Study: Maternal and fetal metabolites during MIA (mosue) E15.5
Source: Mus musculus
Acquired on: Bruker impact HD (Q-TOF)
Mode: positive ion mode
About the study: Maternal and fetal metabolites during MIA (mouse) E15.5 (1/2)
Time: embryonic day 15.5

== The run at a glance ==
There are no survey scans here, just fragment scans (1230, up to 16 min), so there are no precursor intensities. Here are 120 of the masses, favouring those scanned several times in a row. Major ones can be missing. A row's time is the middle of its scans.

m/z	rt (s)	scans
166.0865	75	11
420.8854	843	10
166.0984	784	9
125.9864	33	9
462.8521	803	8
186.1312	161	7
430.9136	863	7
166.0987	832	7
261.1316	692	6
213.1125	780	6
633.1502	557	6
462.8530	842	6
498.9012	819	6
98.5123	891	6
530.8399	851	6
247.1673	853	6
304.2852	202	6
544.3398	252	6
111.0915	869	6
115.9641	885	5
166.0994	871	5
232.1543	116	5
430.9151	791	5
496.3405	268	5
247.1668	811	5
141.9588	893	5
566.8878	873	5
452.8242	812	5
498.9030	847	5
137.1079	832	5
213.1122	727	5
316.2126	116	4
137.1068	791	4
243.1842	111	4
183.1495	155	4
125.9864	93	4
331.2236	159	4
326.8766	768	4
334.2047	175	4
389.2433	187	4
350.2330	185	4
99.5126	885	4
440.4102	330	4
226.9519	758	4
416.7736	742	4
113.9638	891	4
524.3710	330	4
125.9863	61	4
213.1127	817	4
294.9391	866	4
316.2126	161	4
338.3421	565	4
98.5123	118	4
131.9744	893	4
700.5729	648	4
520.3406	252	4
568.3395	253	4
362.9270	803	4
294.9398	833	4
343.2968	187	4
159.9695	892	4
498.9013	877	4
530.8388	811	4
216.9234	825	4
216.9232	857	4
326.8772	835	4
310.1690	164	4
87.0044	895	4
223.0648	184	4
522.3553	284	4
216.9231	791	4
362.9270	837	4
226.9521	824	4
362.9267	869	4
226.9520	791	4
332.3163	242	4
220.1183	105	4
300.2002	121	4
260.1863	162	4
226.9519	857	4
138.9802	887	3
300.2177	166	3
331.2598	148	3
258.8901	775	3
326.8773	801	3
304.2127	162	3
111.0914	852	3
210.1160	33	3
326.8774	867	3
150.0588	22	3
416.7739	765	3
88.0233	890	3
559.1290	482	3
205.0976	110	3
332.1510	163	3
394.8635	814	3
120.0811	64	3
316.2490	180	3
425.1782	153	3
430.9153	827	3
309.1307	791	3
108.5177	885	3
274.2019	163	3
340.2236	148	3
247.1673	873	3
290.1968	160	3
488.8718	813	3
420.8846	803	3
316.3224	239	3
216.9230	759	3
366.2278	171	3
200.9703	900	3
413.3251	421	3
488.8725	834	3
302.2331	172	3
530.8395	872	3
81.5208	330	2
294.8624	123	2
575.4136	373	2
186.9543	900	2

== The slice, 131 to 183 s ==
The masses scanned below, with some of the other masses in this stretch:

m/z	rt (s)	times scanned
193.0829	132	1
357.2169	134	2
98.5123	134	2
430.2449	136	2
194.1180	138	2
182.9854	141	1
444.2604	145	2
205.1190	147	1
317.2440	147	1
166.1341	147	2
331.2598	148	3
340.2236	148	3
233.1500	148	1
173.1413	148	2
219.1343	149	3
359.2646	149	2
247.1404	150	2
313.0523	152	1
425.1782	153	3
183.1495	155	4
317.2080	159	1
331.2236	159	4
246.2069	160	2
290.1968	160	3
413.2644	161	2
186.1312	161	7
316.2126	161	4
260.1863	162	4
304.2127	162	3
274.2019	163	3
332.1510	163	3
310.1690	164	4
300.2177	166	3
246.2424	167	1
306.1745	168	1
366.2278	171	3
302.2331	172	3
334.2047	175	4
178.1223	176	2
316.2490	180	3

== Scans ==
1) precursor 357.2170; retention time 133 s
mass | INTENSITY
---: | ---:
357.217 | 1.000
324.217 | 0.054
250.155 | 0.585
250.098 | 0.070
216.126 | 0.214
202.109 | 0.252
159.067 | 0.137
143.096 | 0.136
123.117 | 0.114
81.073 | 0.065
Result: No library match. Candidate ion formulas, none certain: C21H29N2O3+ 0.28.

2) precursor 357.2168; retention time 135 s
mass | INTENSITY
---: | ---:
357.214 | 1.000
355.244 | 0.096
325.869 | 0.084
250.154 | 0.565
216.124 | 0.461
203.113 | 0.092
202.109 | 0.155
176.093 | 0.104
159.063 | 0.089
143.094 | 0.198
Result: Ion formula probably C21H29N2O3+. Confidence 0.59.
Assigned peaks: m/z 176.093 C10H12N2O+•; m/z 202.109 C12H14N2O+•; m/z 216.124 C13H16N2O+•; m/z 250.154 C15H22O3+•; m/z 357.214 precursor

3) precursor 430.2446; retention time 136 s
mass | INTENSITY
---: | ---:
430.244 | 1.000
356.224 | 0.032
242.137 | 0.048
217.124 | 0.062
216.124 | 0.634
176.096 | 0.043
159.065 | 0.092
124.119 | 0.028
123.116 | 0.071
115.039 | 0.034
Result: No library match. No formula scored well.

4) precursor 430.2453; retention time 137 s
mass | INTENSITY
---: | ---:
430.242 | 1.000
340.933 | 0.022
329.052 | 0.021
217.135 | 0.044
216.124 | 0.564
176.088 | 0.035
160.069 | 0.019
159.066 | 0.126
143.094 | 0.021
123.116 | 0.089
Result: Ion formula probably C21H36NO8+. This scan alone may not settle the call.

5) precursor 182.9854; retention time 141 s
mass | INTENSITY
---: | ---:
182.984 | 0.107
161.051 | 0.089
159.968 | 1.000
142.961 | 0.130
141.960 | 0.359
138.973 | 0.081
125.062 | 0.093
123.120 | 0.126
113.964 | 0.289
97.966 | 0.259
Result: Likely inorganic or metal-containing ion. Confidence 0.80.

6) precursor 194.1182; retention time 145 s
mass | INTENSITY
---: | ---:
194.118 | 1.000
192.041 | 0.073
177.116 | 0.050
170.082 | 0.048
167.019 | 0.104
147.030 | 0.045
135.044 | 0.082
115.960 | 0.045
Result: Ion formula probably C11H16NO2+. This scan alone may not settle the call.

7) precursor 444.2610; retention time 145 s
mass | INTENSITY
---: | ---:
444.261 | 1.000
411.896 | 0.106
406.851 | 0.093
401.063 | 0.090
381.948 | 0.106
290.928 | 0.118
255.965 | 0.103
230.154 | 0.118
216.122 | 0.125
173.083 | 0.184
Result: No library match. No formula scored well.

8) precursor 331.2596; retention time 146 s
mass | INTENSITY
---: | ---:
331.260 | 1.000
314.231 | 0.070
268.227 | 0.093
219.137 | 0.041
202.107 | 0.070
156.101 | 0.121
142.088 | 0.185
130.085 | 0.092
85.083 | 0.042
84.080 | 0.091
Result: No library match. No formula scored well. Precursor loses NH3 to 314.231.

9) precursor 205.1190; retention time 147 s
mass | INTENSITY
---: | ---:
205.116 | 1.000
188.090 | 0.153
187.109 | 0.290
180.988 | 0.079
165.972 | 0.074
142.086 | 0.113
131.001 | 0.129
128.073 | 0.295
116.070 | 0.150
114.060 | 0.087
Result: Ion formula C8H17N2O4+; adduct and structure open. This scan alone may not settle the call.

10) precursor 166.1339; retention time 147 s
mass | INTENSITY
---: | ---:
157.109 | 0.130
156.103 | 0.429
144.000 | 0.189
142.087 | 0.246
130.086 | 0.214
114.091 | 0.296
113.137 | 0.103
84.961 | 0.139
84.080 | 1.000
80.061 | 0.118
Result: Ion formula probably C9H16N3+. Much of the strong signal is not assigned to this ion.

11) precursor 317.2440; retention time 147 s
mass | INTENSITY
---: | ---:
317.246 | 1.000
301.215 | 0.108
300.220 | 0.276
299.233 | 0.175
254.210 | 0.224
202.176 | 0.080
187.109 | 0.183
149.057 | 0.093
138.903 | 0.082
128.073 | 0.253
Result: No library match. No formula scored well. Precursor loses H2O to 299.233.

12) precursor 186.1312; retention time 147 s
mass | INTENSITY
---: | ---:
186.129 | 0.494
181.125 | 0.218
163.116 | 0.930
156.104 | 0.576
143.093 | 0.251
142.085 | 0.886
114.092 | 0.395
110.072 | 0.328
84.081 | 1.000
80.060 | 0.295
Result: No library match. No formula scored well.

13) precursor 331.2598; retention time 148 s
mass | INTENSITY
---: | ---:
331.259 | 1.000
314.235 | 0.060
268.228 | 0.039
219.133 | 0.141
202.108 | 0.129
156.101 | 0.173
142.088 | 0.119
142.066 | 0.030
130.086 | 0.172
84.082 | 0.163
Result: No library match. No formula scored well.

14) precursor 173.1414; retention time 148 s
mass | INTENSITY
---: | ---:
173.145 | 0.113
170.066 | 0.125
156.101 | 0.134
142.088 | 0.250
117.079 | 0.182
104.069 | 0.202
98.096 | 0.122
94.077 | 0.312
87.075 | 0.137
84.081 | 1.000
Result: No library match. No formula scored well. Precursor loses C4H8 to 117.079.

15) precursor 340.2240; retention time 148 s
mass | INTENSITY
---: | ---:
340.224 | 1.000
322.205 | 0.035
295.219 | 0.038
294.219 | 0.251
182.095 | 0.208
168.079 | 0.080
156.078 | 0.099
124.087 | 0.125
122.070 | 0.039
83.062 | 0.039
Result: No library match. No formula scored well. Precursor loses CH2O2 to 294.219.

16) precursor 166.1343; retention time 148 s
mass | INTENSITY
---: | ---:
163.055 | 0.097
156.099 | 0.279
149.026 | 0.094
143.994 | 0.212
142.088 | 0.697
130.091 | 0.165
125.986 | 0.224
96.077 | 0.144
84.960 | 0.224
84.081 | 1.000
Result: Ion formula probably C9H16N3+. Much of the strong signal is not assigned to this ion.

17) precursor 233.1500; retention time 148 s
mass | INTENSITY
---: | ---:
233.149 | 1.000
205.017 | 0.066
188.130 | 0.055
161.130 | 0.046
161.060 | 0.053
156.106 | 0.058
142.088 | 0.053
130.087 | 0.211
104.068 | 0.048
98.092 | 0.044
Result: Ion formula probably C10H21N2O4+.

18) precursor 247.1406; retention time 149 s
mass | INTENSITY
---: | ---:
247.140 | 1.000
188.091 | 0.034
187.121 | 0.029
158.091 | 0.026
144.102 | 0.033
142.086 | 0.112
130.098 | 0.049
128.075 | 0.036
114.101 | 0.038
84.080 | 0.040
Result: [M+H]+ of C9H18N4O4; a weak lead is Octopine, CC(NC(CCCNC(=N)N)C(=O)O)C(=O)O or something close to it. Confidence 0.65. Likely class: Carboxylic acids and derivatives.
Assigned peaks: m/z 84.080 C5H10N+; m/z 114.101 C5H12N3+; m/z 142.086 C7H12NO2+; m/z 144.102 C7H14NO2+; m/z 158.091 C6H12N3O2+; m/z 188.091 C8H14NO4+; m/z 247.140 precursor
Ranked candidates for C9H18N4O4 [M+H]+: Octopine, CC(NC(CCCNC(=N)N)C(=O)O)C(=O)O (0.43); 5-carbamimidamido-2-(2-carboxyethylamino)pentanoic acid, N=C(N)NCCCC(NCCC(=O)O)C(=O)O (0.05); something else (0.52)

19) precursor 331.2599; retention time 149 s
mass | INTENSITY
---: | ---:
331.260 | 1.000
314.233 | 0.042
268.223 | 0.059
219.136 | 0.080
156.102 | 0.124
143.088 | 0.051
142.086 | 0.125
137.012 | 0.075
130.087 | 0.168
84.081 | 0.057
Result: Ion formula probably C17H35N2O4+. This scan alone may not settle the call.

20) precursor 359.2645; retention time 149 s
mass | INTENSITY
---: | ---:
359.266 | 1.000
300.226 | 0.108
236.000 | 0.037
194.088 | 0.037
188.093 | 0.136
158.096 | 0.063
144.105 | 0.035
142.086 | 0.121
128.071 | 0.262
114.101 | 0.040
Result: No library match. Candidate ion formulas, none certain: C17H35N4O4+ 0.21.

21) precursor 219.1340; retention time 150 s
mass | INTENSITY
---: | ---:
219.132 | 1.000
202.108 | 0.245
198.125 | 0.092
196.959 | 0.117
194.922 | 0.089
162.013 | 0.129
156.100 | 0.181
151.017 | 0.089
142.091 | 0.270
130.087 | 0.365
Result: Ion C9H19N2O4+, likely [M+H]+ of C9H18N2O4; structure open.

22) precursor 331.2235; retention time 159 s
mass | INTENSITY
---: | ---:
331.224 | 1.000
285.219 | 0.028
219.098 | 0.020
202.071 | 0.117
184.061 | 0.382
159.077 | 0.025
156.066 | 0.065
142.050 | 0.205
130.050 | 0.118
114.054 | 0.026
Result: Ion C16H31N2O5+, likely [M+H]+ of C16H30N2O5; structure open. Confidence 0.92. Likely class: Carboxylic acids and derivatives.
Assigned peaks: m/z 114.054 C5H8NO2+; m/z 130.050 C5H8NO3+; m/z 142.050 C6H8NO3+; m/z 156.066 C7H10NO3+; m/z 202.071 C8H12NO5+; m/z 219.098 C8H15N2O5+; m/z 331.224 precursor
Ranked candidates for C16H30N2O5 [M+H]+: CCCCC(CC)COC(=O)CCNC(CCC(N)=O)C(=O)O (in silico) (0.10); CCCCCCCCOC(=O)CCNC(CCC(N)=O)C(=O)O (in silico) (0.03); something else (0.87)

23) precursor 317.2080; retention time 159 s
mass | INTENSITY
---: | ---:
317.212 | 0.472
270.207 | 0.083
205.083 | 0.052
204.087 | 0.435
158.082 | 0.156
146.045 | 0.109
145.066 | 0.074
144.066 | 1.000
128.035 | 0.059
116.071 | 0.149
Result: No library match. No formula scored well.

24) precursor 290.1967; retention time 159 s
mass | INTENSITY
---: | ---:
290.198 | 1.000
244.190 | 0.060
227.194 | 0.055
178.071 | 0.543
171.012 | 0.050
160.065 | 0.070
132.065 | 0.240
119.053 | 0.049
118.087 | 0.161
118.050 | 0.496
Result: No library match. Candidate ion formulas, none certain: C14H28NO5+ 0.59. Top candidate: [M+H]+ of C14H27NO5. Under C14H28NO5+: peaks explained: 244.190 C13H26NO3+, 178.071 C6H12NO5+, 132.065 C5H10NO3+, 118.050 C4H8NO3+. Precursor loses CH2O2 to 244.190.

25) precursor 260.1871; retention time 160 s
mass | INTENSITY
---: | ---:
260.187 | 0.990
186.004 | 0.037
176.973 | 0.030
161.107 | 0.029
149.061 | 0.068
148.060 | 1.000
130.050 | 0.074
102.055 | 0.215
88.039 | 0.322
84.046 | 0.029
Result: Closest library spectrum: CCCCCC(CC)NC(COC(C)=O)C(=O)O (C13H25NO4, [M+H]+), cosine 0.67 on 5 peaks; too weak to name it. Candidate ion formulas, none certain: C13H26NO4+ 0.32.

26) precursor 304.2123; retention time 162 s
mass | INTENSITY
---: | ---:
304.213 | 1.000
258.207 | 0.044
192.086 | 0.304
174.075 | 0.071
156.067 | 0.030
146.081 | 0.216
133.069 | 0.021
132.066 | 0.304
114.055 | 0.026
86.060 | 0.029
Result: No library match. Candidate ion formulas, none certain: C15H30NO5+ 0.89. Top candidate: [M+H]+ of C15H29NO5. Under C15H30NO5+: fragment formulas: 258.207 C14H28NO3+, 192.086 C7H14NO5+, 174.075 C7H12NO4+, 146.081 C6H12NO3+, 132.066 C5H10NO3+, 114.055 C5H8NO2+, 86.060 C4H8NO+. Precursor loses CH2O2 to 258.207.

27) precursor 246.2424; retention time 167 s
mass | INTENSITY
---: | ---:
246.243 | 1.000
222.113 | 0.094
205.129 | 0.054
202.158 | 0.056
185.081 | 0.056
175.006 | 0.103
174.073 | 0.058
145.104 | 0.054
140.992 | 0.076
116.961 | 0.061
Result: Ion formula probably C14H32NO2+.

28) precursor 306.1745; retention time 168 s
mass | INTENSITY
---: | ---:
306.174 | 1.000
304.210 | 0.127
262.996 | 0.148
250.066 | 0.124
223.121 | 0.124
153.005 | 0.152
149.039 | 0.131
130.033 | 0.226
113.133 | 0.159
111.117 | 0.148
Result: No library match. No formula scored well.

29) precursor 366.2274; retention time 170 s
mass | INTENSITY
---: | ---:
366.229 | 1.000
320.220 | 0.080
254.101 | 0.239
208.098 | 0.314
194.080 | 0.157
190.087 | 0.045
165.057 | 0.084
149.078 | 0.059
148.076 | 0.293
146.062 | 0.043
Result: Ion C20H32NO5+, likely [M+H]+ of C20H31NO5; structure open. Confidence 0.93. Likely class: Carboxylic acids and derivatives.
Assigned peaks: m/z 148.076 C9H10NO+; m/z 165.057 C12H7N+•; m/z 190.087 C11H12NO2+; m/z 194.080 C10H12NO3+; m/z 254.101 C12H16NO5+; m/z 320.220 C19H30NO3+; m/z 366.229 precursor

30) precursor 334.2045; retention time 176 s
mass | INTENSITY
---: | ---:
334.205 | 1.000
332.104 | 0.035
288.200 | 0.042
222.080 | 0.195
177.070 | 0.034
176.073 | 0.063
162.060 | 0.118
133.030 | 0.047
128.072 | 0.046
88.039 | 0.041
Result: Ion formula C16H32NO4S+; adduct and structure open. This scan alone may not settle the call.

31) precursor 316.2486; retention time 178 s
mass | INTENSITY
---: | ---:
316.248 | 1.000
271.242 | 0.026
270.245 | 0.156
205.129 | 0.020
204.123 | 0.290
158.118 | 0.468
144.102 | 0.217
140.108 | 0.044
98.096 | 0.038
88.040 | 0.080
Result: Ion formula probably C17H34NO4+. This scan alone may not settle the call.

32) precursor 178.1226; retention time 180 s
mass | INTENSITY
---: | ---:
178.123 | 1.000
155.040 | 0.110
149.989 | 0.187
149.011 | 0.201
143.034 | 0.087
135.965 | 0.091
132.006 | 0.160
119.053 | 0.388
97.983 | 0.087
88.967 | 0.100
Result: Ion formula C11H16NO+; adduct and structure open. This scan alone may not settle the call. Much of the strong signal is not assigned to this ion.

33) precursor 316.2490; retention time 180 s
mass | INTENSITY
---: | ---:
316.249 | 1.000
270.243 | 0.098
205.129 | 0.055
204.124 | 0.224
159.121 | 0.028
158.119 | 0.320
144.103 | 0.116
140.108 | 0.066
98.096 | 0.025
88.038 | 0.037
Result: Ion formula probably C17H34NO4+. This scan alone may not settle the call.

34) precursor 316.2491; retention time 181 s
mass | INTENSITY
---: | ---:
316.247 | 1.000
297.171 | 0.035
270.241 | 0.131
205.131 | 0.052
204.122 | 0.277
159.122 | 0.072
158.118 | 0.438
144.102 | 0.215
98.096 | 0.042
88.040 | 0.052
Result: Ion formula C17H34NO4+; adduct and structure open. Confidence 1.00. Likely class: Carboxylic acids and derivatives.
Assigned peaks: m/z 88.040 C3H6NO2+; m/z 98.096 C6H12N+; m/z 144.102 C7H14NO2+; m/z 204.122 C9H18NO4+; m/z 270.241 C16H32NO2+; m/z 316.247 precursor

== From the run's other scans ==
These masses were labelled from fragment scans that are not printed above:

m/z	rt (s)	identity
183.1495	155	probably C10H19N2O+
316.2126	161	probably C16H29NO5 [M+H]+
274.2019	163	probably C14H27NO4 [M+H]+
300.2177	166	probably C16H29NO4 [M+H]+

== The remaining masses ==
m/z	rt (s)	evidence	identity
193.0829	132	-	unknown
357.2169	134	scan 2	tentatively C21H29N2O3+
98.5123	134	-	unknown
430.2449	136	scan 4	tentatively C21H36NO8+
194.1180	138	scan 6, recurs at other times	tentatively C11H16NO2+ (perhaps background, or a peak's tail)
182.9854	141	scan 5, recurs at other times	probably an inorganic or metal-containing ion (perhaps background, or a peak's tail)
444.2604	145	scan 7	unknown
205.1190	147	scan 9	probably C8H17N2O4+
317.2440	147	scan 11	unknown
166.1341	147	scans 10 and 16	tentatively C9H16N3+ (the spectrum may be mixed)
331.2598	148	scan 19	tentatively C17H35N2O4+
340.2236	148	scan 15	unknown
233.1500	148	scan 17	tentatively C10H21N2O4+
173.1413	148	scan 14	unknown
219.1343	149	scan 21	probably C9H18N2O4 [M+H]+
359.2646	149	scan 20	unknown
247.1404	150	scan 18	tentatively Octopine or an isomer, C9H18N4O4 [M+H]+
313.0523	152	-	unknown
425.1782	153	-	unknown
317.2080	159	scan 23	unknown
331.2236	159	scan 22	probably C16H30N2O5 [M+H]+
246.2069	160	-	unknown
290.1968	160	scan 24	unknown
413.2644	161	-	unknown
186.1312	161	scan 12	unknown
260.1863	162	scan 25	unknown
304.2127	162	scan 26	unknown
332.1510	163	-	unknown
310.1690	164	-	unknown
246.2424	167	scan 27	tentatively C14H32NO2+
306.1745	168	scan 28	unknown
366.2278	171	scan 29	probably C20H31NO5 [M+H]+
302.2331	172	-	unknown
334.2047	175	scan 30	probably C16H32NO4S+
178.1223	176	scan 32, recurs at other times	probably C11H16NO+ (the spectrum may be mixed) (perhaps background, or a peak's tail)
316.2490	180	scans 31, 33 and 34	tentatively C17H34NO4+